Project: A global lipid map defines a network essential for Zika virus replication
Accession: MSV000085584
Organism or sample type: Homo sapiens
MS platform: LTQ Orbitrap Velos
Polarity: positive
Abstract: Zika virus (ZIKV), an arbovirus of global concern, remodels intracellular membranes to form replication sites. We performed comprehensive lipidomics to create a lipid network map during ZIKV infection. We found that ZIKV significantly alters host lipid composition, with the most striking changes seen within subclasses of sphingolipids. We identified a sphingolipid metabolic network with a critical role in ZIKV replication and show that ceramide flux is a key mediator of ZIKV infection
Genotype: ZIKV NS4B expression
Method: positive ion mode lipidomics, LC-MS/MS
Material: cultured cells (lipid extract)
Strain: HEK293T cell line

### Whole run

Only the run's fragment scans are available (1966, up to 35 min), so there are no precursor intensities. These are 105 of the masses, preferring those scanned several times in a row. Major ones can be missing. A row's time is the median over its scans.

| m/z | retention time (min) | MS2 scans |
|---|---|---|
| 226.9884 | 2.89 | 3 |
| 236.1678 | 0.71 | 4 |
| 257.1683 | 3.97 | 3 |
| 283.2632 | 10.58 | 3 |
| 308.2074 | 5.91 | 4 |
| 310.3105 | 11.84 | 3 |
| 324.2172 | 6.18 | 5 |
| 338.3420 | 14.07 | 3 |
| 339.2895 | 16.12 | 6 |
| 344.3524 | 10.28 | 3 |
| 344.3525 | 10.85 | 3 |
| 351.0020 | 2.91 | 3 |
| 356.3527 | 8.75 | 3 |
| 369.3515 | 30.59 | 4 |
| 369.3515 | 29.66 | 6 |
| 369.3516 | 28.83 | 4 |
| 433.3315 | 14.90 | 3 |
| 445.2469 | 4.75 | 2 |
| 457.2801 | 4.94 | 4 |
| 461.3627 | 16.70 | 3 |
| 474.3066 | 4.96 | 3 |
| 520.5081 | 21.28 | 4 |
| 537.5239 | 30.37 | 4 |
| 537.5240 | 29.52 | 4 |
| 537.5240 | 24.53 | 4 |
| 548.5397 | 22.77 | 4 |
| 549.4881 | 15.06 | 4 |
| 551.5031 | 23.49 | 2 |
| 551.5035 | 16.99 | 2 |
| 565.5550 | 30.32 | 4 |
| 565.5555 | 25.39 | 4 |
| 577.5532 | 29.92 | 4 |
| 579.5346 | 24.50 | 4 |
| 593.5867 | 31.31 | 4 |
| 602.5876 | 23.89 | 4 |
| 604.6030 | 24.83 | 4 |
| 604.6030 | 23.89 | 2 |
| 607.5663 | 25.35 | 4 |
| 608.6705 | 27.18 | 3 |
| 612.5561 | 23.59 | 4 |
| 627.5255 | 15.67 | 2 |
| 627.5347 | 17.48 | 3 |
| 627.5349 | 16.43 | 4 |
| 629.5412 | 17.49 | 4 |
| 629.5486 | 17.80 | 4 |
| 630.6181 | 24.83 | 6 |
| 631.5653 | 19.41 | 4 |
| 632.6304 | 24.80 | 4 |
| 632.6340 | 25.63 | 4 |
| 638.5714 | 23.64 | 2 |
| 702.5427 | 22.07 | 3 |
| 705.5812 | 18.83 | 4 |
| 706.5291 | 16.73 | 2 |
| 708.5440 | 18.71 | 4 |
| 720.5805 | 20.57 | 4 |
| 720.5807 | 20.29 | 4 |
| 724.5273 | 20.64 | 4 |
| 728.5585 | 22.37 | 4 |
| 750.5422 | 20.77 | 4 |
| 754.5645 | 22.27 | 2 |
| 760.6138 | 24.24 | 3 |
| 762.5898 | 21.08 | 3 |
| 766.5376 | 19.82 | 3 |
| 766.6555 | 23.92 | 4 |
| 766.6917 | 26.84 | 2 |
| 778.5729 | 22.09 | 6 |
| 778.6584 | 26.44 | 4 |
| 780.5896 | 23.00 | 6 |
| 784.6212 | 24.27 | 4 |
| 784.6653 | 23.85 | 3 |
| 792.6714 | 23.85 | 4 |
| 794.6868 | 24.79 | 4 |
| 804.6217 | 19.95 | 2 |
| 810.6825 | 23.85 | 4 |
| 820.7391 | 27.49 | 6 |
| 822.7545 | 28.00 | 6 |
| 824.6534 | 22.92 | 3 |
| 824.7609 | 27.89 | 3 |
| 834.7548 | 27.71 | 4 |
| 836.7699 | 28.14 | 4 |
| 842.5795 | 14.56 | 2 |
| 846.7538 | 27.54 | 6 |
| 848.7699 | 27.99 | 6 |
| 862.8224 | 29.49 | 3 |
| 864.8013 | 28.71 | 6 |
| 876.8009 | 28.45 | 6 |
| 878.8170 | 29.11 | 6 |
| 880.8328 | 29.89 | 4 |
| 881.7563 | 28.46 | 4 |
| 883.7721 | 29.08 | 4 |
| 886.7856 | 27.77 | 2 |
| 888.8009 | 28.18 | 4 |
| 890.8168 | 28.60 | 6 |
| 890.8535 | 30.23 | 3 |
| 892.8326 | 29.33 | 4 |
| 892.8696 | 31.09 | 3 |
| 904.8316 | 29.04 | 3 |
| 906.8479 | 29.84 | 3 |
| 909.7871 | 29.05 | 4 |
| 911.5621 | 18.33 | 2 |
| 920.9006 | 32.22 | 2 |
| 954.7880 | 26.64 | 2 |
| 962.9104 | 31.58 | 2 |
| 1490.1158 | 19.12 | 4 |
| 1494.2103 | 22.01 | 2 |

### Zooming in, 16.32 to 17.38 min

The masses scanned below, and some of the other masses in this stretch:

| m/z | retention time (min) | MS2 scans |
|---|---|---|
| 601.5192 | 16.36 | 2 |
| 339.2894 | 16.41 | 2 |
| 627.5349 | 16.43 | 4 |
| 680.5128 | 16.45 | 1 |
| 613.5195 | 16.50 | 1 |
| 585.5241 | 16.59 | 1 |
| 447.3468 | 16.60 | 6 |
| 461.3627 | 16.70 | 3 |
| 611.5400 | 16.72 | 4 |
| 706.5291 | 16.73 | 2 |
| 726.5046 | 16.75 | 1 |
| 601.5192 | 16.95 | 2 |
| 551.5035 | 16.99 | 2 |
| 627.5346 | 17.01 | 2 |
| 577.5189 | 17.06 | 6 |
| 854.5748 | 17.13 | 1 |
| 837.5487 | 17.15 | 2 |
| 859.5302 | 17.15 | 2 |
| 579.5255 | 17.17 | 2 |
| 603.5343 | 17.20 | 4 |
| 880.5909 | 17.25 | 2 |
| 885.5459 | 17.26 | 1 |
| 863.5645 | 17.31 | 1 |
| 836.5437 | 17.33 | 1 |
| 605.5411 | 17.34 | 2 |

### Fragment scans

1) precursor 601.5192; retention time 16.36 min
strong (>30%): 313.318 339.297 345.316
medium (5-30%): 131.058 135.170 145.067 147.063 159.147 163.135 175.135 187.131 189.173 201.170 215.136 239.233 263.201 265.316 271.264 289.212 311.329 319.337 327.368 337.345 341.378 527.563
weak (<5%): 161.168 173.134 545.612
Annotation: Tentative composition C39H69O4+. Some main peaks are unassigned, so the spectrum may be mixed.

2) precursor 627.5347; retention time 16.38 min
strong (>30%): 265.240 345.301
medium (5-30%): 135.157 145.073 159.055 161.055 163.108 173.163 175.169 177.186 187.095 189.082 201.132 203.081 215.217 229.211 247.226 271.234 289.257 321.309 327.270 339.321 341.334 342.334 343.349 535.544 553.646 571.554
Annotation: Tentative composition C41H71O4+. Some main peaks are unassigned, so the spectrum may be mixed.

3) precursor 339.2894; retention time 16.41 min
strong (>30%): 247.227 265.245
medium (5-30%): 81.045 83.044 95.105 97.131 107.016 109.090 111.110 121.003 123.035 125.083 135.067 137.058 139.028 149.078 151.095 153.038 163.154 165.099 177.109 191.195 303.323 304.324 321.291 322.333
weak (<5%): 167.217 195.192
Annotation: Ion formula C21H39O3+; adduct and structure open. A better scan would help confirm this. Some main peaks are unassigned, so the spectrum may be mixed.

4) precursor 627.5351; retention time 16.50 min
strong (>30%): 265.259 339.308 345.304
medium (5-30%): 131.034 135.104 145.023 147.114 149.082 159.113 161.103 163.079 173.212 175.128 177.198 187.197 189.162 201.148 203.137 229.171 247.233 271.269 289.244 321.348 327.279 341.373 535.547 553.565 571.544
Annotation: Ion formula C41H71O4+; adduct and structure open. A better scan would help confirm this. Some main peaks are unassigned, so the spectrum may be mixed.

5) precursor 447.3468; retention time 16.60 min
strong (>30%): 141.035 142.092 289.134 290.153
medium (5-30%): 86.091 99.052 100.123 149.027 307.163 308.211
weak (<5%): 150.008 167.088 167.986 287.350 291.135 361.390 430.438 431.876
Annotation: Tentative composition C28H47O4+. Some main peaks are unassigned, so the spectrum may be mixed.

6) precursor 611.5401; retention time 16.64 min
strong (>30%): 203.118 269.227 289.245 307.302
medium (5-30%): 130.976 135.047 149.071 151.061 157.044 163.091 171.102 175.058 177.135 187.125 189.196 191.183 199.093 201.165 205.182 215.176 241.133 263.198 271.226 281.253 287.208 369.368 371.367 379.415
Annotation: Tentative composition C41H71O3+.

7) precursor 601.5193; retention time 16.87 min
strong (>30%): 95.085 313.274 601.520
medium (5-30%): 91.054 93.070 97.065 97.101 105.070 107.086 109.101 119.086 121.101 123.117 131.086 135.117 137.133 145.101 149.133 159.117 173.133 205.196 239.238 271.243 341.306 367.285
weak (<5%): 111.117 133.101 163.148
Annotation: Tentative composition C39H69O4+.
Fragment ions:
- 91.054 = C7H7+
- 93.070 = C7H9+
- 95.085 = C7H11+
- 97.065 = C6H9O+
- 97.101 = C7H13+
- 105.070 = C8H9+
- 107.086 = C8H11+
- 109.101 = C8H13+
- 111.117 = C8H15+
- 119.086 = C9H11+
- 121.101 = C9H13+
- 123.117 = C9H15+
- 131.086 = C10H11+
- 133.101 = C10H13+
- 135.117 = C10H15+
- 137.133 = C10H17+
- 145.101 = C11H13+
- 149.133 = C11H17+
- 159.117 = C12H15+
- 173.133 = C13H17+
- 205.196 = C15H25+
- 239.238 = C16H31O+
- 271.243 = C20H31+
- 313.274 = C19H37O3+
- 341.306 = C21H41O3+
- 367.285 = C22H39O4+
- 601.520 = precursor

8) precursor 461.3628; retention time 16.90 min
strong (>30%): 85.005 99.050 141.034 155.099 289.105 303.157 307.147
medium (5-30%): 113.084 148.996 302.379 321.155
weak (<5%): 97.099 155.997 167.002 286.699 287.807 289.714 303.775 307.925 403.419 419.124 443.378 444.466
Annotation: Tentative composition C29H49O4+. A better scan would help confirm this. Some main peaks are unassigned, so the spectrum may be mixed.

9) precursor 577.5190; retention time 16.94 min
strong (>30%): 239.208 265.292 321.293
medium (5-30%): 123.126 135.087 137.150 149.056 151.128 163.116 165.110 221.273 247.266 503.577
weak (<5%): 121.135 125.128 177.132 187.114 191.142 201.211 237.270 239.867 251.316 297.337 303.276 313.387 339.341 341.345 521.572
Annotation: Ion formula C37H69O4+; adduct and structure open. A better scan would help confirm this. Some main peaks are unassigned, so the spectrum may be mixed.

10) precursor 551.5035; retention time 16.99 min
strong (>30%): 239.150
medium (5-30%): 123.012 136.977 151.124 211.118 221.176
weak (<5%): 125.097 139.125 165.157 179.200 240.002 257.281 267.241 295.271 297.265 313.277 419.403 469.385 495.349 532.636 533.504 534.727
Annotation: Ion formula C35H67O4+; adduct and structure open. A better scan would help confirm this.

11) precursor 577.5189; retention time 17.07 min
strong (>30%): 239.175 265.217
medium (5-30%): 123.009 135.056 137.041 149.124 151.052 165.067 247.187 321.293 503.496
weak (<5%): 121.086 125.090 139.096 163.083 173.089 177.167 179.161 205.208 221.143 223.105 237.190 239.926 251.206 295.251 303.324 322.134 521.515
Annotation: Tentative composition C37H69O4+.

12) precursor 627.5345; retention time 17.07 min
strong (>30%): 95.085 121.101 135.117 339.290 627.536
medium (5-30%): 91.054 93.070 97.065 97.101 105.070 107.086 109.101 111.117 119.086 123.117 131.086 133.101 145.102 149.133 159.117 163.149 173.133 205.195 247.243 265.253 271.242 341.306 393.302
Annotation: C41H71O4+; most likely C41H72O5 as [M+H-H2O]+. No structure assigned. Estimated probability 0.95. Class: Glycerolipids.
Fragment ions:
- 91.054 = C7H7+
- 93.070 = C7H9+
- 95.085 = C7H11+
- 97.065 = C6H9O+
- 97.101 = C7H13+
- 105.070 = C8H9+
- 107.086 = C8H11+
- 109.101 = C8H13+
- 111.117 = C8H15+
- 119.086 = C9H11+
- 121.101 = C9H13+
- 123.117 = C9H15+
- 131.086 = C10H11+
- 133.101 = C10H13+
- 135.117 = C10H15+
- 145.102 = C11H13+
- 149.133 = C11H17+
- 159.117 = C12H15+
- 163.149 = C12H19+
- 173.133 = C13H17+
- 205.195 = C15H25+
- 247.243 = C18H31+
- 265.253 = C18H33O+
- 271.242 = C20H31+
- 339.290 = C21H39O3+
- 341.306 = C21H41O3+
- 393.302 = C24H41O4+
- 627.536 = precursor

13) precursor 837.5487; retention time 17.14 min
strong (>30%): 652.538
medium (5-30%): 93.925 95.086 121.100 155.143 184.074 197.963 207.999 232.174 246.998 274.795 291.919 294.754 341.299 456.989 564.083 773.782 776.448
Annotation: Tentative composition C46H79NO10P+. What was isolated is the M+1 isotope of that ion.

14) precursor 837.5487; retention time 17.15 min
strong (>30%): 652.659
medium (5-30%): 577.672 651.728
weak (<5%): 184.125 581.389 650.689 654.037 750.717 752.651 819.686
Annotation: Tentative composition C46H79NO10P+. What was isolated is the M+1 isotope of that ion.

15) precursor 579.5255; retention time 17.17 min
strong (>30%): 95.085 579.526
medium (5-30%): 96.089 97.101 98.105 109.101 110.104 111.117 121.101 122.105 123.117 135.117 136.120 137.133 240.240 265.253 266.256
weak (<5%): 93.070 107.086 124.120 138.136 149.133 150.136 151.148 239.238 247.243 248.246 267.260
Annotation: Tentative composition C37H69O4+.

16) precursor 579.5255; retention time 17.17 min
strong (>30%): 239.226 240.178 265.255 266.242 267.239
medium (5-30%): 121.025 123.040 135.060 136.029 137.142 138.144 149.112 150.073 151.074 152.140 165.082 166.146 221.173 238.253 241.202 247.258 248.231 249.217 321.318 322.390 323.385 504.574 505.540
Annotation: Tentative composition C37H69O4+. What was isolated is the M+2 isotope of that ion.

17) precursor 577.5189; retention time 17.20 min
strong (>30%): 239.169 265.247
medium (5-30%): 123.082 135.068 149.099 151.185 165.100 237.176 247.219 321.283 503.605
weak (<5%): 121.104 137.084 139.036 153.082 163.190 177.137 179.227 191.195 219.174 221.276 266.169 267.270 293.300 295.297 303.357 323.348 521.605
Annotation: Ion formula C37H69O4+; adduct and structure open. A better scan would help confirm this. Some main peaks are unassigned, so the spectrum may be mixed.

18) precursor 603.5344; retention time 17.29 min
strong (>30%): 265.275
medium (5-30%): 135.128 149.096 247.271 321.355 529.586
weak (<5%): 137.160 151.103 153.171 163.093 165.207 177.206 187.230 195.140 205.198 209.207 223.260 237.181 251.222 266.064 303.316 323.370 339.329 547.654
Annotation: Tentative composition C39H71O4+. A better scan would help confirm this. Some main peaks are unassigned, so the spectrum may be mixed.

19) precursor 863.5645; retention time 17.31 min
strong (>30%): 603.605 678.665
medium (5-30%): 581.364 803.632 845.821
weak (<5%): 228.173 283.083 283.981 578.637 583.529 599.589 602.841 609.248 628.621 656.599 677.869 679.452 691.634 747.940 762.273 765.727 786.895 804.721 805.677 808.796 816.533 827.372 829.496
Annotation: Tentative composition C45H84O13P+. This ion alone may not settle the call. Some main peaks are unassigned, so the spectrum may be mixed.

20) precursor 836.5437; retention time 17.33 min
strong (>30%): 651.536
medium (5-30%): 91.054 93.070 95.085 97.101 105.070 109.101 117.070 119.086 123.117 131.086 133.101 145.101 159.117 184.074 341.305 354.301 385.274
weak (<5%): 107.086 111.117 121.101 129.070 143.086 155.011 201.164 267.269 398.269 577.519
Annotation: phosphatidylserine; PS 40:6; C46H78NO10P; [M+H]+.
Fragment ions:
- 91.054 = C7H7+
- 93.070 = C7H9+
- 95.085 = C7H11+
- 97.101 = C7H13+
- 105.070 = C8H9+
- 107.086 = C8H11+
- 109.101 = C8H13+
- 117.070 = C9H9+
- 119.086 = C9H11+
- 121.101 = C9H13+
- 123.117 = C9H15+
- 129.070 = C10H9+
- 131.086 = C10H11+
- 133.101 = C10H13+
- 143.086 = C11H11+
- 145.101 = C11H13+
- 155.011 = C3H8O5P+
- 159.117 = C12H15+
- 201.164 = C15H21+
- 267.269 = C18H35O+
- 341.305 = C21H41O3+
- 354.301 = C21H40NO3+
- 385.274 = C25H37O3+
- 398.269 = C25H36NO3+
- 651.536 = C43H71O4+ (loss of C3H8NO6P)

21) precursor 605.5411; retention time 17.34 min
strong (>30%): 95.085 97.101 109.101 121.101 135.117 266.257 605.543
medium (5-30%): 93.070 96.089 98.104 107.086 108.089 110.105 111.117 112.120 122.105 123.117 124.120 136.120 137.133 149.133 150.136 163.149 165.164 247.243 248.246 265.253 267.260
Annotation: By mass alone: 165.164 C12H21+, 163.149 C12H19+, 149.133 C11H17+, 137.133 C10H17+, 135.117 C10H15+, 123.117 C9H15+, 121.101 C9H13+, 111.117 C8H15+, 109.101 C8H13+, 107.086 C8H11+, 97.101 C7H13+, 95.085 C7H11+, 93.070 C7H9+. Formula: undetermined. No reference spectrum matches.

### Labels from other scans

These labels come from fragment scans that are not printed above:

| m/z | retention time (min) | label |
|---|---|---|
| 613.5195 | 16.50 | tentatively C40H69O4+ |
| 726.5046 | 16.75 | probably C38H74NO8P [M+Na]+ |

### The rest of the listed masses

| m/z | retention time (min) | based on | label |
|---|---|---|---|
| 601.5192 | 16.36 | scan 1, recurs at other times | tentatively C39H69O4+ (the spectrum may be mixed) (perhaps background, or a peak's tail) |
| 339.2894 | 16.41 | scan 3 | probably C21H39O3+ (the spectrum may be mixed) |
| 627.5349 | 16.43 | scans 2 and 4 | tentatively C41H71O4+ (the spectrum may be mixed) |
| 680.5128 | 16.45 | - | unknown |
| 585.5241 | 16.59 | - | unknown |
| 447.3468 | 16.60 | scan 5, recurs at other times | tentatively C28H47O4+ (the spectrum may be mixed) (perhaps background, or a peak's tail) |
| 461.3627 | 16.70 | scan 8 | tentatively C29H49O4+ (the spectrum may be mixed) |
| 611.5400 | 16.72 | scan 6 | tentatively C41H71O3+ |
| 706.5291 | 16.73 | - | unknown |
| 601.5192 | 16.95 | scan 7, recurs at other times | tentatively C39H69O4+ (perhaps background, or a peak's tail) |
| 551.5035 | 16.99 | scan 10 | probably C35H67O4+ |
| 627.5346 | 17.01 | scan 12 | probably C41H72O5 [M+H-H2O]+ |
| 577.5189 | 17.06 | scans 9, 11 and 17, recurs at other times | probably C37H69O4+ (the spectrum may be mixed) (perhaps background, or a peak's tail) |
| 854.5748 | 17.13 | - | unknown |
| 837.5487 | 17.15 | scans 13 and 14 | perhaps an isotope peak of C46H79NO10P+ |
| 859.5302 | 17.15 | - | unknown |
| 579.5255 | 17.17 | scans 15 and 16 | perhaps an isotope peak of C37H69O4+ |
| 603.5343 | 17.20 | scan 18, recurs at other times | tentatively C39H71O4+ (the spectrum may be mixed) (perhaps background, or a peak's tail) |
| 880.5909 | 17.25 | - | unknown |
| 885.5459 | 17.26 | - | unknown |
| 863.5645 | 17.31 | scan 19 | tentatively C45H84O13P+ (the spectrum may be mixed) |
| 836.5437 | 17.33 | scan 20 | PS 40:6, C46H78NO10P [M+H]+ |
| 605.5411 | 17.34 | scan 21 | unknown |